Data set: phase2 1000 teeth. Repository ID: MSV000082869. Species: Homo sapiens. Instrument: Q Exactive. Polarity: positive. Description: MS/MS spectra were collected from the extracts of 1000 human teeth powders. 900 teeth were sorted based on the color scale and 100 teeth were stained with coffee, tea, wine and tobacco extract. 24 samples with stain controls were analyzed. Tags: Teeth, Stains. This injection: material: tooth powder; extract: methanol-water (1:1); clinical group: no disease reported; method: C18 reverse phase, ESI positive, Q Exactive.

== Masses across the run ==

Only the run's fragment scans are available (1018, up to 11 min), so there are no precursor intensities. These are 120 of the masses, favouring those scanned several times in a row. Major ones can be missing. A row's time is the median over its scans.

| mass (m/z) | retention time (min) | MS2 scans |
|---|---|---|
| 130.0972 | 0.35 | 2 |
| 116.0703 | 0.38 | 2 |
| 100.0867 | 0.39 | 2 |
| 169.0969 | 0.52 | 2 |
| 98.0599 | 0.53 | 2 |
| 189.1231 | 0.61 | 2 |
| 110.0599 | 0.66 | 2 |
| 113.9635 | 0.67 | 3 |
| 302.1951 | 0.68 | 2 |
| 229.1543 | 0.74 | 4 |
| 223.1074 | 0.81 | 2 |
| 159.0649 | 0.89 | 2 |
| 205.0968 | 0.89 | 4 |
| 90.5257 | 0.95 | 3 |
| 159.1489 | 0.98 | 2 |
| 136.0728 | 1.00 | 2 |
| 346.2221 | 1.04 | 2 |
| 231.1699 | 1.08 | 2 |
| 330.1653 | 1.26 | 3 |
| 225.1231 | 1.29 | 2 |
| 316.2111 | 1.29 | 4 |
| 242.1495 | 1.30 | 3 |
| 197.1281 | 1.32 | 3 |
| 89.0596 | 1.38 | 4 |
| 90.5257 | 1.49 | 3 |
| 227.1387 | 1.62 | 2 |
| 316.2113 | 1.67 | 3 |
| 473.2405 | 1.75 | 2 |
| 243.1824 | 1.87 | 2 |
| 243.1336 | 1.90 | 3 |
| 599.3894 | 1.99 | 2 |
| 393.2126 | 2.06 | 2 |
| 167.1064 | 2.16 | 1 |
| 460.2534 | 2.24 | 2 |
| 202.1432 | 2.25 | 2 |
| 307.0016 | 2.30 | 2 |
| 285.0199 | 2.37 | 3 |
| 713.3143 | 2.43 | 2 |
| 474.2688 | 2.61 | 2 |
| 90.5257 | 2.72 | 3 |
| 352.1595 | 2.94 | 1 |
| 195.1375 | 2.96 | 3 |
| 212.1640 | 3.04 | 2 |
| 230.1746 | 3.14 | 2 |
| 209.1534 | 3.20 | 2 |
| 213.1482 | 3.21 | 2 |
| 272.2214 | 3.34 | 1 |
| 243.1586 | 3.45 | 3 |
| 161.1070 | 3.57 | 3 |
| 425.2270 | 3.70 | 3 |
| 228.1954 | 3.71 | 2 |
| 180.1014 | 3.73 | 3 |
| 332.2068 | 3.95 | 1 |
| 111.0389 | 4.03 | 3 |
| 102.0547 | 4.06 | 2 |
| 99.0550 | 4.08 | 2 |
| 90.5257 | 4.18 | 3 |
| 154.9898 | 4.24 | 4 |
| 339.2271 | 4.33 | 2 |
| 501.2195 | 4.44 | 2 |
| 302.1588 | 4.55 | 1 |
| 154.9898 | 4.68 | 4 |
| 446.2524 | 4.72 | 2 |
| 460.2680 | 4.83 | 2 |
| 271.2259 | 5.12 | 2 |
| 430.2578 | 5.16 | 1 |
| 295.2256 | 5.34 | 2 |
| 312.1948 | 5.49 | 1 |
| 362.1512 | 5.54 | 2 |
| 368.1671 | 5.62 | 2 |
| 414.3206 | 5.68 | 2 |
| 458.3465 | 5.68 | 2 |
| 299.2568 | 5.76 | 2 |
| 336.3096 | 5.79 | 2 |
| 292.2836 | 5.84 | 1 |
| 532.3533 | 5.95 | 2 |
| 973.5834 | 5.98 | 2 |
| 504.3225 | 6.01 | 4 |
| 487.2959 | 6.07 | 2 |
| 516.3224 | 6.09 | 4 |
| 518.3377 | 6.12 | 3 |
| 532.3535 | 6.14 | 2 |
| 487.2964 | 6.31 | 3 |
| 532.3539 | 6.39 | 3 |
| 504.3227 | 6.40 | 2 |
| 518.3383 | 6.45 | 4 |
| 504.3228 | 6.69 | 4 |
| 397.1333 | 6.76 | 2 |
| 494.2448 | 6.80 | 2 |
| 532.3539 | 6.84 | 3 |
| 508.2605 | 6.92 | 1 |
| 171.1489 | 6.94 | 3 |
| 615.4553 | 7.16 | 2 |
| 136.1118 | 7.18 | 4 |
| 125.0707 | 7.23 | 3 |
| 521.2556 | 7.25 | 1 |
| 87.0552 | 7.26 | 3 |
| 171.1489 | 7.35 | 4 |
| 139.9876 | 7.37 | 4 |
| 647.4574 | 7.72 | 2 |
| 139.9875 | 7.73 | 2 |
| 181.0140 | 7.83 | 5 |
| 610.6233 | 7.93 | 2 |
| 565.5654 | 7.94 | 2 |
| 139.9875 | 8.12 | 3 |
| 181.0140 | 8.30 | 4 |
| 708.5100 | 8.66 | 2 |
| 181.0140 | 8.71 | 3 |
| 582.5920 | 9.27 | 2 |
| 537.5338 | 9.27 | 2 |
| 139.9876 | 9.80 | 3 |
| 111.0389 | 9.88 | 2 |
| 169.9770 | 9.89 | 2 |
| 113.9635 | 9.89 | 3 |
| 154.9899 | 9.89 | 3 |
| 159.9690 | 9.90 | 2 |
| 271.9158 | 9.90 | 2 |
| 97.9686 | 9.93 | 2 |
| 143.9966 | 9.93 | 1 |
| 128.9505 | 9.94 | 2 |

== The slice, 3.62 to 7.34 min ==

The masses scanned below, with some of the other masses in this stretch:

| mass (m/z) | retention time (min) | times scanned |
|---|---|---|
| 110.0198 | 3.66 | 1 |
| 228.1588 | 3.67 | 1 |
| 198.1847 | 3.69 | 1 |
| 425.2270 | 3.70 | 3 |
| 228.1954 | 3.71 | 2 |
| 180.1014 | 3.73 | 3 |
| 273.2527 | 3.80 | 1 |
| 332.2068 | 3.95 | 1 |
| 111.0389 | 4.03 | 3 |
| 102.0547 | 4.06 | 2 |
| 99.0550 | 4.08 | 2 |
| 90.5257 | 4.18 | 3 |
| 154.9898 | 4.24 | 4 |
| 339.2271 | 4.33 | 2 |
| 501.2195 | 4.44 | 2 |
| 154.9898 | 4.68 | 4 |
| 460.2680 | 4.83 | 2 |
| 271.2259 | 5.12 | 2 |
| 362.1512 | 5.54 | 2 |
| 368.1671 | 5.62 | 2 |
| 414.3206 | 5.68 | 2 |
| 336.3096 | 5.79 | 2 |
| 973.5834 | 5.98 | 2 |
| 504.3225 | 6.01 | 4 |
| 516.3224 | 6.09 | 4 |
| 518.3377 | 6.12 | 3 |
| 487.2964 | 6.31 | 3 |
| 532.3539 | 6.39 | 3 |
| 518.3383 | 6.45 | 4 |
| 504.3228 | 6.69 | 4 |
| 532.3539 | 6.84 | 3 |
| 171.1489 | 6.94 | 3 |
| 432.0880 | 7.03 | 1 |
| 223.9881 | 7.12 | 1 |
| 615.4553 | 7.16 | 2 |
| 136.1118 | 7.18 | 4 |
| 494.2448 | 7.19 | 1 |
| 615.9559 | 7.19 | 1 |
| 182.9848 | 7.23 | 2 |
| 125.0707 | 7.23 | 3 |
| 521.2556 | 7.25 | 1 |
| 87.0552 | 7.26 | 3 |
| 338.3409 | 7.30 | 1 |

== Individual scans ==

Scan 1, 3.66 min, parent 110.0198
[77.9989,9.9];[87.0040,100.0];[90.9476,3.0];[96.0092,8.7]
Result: Likely inorganic or metal-containing ion. This scan alone may not settle the call. Confidence 0.90.

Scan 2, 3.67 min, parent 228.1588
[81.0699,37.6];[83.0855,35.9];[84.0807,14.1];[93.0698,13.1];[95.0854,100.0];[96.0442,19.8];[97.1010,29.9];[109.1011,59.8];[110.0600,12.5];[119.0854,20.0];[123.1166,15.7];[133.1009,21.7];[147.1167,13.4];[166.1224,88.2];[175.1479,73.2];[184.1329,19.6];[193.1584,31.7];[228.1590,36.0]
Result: C12H22NO3+; most likely C12H21NO3 as [M+H]+. No structure assigned. Confidence 0.81.
Annotated peaks: 228.1590: C12H22NO3+ precursor; 184.1329: C10H18NO2+; 166.1224: C10H16NO+; 147.1167: C11H15+; 133.1009: C10H13+; 123.1166: C9H15+; 119.0854: C9H11+; 110.0600: C6H8NO+; 109.1011: C8H13+; 97.1010: C7H13+; 96.0442: C5H6NO+; 95.0854: C7H11+; 93.0698: C7H9+; 84.0807: C5H10N+; 83.0855: C6H11+; 81.0699: C6H9+

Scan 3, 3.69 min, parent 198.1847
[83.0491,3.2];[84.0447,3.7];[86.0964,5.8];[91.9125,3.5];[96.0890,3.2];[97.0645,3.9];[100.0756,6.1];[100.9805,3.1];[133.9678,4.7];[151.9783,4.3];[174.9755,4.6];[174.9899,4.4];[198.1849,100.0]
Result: C12H24NO+; most likely C12H23NO as [M+H]+. No structure assigned.

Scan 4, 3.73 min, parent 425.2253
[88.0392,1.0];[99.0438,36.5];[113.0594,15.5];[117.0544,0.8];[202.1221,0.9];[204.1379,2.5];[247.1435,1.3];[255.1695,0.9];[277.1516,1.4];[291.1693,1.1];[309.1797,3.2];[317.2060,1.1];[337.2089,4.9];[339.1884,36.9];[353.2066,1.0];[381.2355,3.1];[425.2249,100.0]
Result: C19H34N2NaO7+; most likely C19H34N2O7 as [M+Na]+. No structure assigned. Confidence 0.82. Likely class: Carboxylic acids and derivatives. This scan alone may not settle the call.
Annotated peaks: 425.2249: C19H34N2NaO7+ precursor; 381.2355: C18H34N2NaO5+; 339.1884: C15H28N2NaO5+; 337.2089: C16H30N2NaO4+; 309.1797: C16H25N2O4+; 204.1379: C13H18NO+; 113.0594: C6H9O2+; 99.0438: C5H7O2+
Structure candidates for C19H34N2O7 [M+Na]+, most likely first: 0.09 C=C(C)C(=O)OCCOC(=O)NCC(C)(C)CC(C)CCNC(=O)OCCO; 0.07 C=C(C)C(=O)OCCOC(=O)NCCC(C)CC(C)(C)CNC(=O)OCCO; 0.06 C=C(C)C(=O)OCCOC(=O)NCC(C)CC(C)(C)CCNC(=O)OCCO (in silico); 0.05 C=C(C)C(=O)OCCOC(=O)NCCC(C)(C)CC(C)CNC(=O)OCCO (in silico); 0.73 not listed

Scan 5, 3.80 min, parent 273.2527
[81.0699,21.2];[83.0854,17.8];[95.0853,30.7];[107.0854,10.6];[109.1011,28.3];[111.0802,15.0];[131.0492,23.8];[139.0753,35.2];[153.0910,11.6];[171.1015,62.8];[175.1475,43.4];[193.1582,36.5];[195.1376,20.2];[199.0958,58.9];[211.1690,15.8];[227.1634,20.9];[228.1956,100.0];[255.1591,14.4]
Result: Neutral losses: C2H7N to 228.1956. Low-mass fragments fit 83.0854 C6H11+. No formula scored well. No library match.

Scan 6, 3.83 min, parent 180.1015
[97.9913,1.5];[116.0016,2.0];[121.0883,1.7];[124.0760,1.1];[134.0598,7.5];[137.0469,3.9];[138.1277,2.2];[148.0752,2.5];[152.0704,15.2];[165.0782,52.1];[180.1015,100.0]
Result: Tentatively ethyl 4-(methylamino)benzoate, CCOC(=O)c1ccc(NC)cc1 (C10H13NO2, [M+H]+). Confidence 0.62. Likely class: Benzene and substituted derivatives.
Annotated peaks: 180.1015: C10H14NO2+ precursor; 165.0782: C9H11NO2+•; 152.0704: C8H10NO2+; 148.0752: C9H10NO+; 134.0598: C8H8NO+
Structure candidates for C10H13NO2 [M+H]+, most likely first: 0.62 ethyl 4-(methylamino)benzoate, CCOC(=O)c1ccc(NC)cc1; 0.04 methyl 4-(dimethylamino)benzoate, COC(=O)c1ccc(N(C)C)cc1; 0.34 not listed

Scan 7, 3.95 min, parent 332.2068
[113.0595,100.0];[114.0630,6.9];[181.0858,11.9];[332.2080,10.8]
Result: Tentative composition C16H30NO6+. Confidence 0.52.
Annotated peaks: 332.2080: C16H30NO6+ precursor; 181.0858: C10H13O3+; 113.0595: C6H9O2+

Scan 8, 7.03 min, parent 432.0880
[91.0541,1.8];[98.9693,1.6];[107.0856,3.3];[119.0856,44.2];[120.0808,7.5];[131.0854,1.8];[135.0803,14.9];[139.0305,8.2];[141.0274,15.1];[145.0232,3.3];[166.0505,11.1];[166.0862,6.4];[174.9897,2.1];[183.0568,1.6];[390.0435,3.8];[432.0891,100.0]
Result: Low-mass fragments fit 135.0803 C9H11O+, 120.0808 C8H10N+, 119.0856 C9H11+, 107.0856 C8H11+. Possible markers: 120.0808 (phenylalanine immonium). No formula scored well. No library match.

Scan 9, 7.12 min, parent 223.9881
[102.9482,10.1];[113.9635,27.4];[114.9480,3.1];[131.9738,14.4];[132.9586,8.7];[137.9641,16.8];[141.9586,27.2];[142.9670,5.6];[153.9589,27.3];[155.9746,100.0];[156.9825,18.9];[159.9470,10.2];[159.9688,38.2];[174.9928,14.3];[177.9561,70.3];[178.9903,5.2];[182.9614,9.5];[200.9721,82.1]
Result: Likely inorganic or metal-containing ion. Confidence 0.80.

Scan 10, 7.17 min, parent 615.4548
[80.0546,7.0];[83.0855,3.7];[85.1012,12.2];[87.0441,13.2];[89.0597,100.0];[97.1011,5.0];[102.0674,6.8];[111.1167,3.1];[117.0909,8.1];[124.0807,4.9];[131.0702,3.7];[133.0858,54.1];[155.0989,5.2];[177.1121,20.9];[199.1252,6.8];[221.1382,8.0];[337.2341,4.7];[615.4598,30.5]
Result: Tentative composition C36H64NaO6+. This scan alone may not settle the call. Confidence 0.54.
Annotated peaks: 615.4598: C36H64NaO6+ precursor; 337.2341: C18H34NaO4+; 117.0909: C6H13O2+; 97.1011: C7H13+; 87.0441: C4H7O2+; 85.1012: C6H13+

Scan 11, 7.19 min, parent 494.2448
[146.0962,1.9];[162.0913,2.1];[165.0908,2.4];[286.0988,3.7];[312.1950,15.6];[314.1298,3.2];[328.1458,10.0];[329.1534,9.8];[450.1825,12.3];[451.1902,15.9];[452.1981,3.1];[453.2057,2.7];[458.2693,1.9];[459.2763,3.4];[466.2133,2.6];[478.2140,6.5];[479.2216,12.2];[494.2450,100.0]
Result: Neutral losses: C2H4 to 466.2133, HCl to 458.2693, C3H6 to 452.1981. Low-mass fragments fit 146.0962 C10H12N+. Candidate ion formulas, none certain: C30H37ClNO3+ 0.10. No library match.

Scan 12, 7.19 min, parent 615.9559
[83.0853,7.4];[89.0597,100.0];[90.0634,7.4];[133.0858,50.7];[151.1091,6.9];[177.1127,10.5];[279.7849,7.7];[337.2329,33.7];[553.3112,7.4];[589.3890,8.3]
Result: Low-mass fragments fit 133.0858 C6H13O3+, 89.0597 C4H9O2+, 83.0853 C6H11+. Possible markers: 133.0858 (polyethylene glycol unit), 89.0597 (polyethylene glycol unit). No formula scored well. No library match.

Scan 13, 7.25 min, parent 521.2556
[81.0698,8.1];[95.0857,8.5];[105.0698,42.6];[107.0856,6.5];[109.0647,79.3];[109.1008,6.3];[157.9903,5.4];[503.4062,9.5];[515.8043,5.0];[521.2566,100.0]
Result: Candidate ion formulas, none certain: C22H42NaO12+ 0.65; C28H41O7S+ 0.16. If right, neutral C22H42O12, [M+Na]+. If C22H42NaO12+: fragment formulas: 109.1008 C8H13+, 109.0647 C7H9O+, 107.0856 C8H11+, 105.0698 C8H9+, 95.0857 C7H11+, 81.0698 C6H9+. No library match.

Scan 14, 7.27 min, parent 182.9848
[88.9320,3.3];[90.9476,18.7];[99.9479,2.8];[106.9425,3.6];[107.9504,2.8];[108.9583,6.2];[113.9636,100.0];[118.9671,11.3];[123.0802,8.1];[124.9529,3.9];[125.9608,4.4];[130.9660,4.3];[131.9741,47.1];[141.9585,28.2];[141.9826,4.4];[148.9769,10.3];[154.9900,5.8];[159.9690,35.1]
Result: Likely inorganic or metal-containing ion. Confidence 0.80.

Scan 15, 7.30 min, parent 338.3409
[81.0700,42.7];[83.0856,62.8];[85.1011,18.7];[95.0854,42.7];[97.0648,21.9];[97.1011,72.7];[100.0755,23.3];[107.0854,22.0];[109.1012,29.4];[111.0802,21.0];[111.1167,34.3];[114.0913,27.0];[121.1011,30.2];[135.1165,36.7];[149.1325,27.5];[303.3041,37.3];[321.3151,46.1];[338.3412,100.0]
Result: C22H44NO+; most likely C22H43NO as [M+H]+. No structure assigned. Confidence 0.98. Likely class: Fatty Acyls.
Annotated peaks: 338.3412: C22H44NO+ precursor; 321.3151: C22H41O+; 303.3041: C22H39+; 149.1325: C11H17+; 135.1165: C10H15+; 121.1011: C9H13+; 114.0913: C6H12NO+; 111.1167: C8H15+; 111.0802: C7H11O+; 109.1012: C8H13+; 107.0854: C8H11+; 100.0755: C5H10NO+; 97.1011: C7H13+; 97.0648: C6H9O+; 95.0854: C7H11+; 85.1011: C6H13+; 83.0856: C6H11+; 81.0700: C6H9+

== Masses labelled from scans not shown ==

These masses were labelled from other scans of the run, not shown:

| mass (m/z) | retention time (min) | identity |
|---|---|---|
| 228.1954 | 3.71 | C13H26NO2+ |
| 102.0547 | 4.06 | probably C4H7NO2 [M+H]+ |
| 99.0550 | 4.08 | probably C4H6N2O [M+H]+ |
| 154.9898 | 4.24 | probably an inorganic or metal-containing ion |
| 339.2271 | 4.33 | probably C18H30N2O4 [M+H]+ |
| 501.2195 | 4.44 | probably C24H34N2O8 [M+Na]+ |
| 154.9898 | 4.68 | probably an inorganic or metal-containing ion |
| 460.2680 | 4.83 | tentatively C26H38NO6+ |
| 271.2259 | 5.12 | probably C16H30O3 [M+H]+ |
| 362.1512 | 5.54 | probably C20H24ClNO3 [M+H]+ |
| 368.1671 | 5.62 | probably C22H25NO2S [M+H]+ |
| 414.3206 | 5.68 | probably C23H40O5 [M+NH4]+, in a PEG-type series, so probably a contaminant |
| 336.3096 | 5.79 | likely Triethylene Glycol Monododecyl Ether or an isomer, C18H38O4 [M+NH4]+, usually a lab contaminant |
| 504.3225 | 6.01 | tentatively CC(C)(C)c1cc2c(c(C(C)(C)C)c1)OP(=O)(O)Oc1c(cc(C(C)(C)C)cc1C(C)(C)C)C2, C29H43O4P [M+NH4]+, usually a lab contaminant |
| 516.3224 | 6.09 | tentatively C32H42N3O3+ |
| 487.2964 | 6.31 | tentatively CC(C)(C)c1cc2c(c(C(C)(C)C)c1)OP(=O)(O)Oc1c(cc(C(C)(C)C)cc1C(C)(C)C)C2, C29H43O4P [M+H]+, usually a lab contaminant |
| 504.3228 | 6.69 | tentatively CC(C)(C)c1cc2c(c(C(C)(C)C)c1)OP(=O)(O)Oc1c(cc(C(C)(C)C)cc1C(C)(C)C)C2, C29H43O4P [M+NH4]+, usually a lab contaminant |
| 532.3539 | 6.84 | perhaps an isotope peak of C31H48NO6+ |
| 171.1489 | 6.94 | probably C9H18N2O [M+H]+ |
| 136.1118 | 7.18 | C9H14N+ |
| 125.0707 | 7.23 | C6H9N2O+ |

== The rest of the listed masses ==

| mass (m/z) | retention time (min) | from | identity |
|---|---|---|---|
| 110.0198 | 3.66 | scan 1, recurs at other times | probably an inorganic or metal-containing ion (perhaps background, or a peak's tail) |
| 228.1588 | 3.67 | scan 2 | probably C12H21NO3 [M+H]+ |
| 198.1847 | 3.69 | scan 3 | probably C12H23NO [M+H]+ |
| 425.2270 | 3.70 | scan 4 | probably C19H34N2O7 [M+Na]+ |
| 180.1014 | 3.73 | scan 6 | tentatively ethyl 4-(methylamino)benzoate, C10H13NO2 [M+H]+ |
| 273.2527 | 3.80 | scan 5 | not assigned |
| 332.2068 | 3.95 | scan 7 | tentatively C16H30NO6+ |
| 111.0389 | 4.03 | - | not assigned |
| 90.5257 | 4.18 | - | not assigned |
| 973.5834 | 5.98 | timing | probably [2M+H]+ of the molecule that gives 504.3225 (C29H43O4P), usually a lab contaminant |
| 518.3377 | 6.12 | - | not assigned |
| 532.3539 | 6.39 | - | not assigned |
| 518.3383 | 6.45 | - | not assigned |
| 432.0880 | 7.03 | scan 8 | not assigned |
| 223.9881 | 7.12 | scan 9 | probably an inorganic or metal-containing ion |
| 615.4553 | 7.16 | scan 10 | tentatively C36H64NaO6+ |
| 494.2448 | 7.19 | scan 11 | not assigned |
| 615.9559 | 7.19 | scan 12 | not assigned |
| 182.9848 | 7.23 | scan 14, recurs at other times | probably an inorganic or metal-containing ion (perhaps background, or a peak's tail) |
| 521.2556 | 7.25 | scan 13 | not assigned |
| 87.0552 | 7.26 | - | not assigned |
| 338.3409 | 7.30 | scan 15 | probably C22H43NO [M+H]+ |

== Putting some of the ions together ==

- At 6.01 min, 2 masses probably come from one molecule, tentatively CC(C)(C)c1cc2c(c(C(C)(C)C)c1)OP(=O)(O)Oc1c(cc(C(C)(C)C)cc1C(C)(C)C)C2 (C29H43O4P), usually a lab contaminant: 504.3225 [M+NH4]+ and 973.5834 [2M+H]+.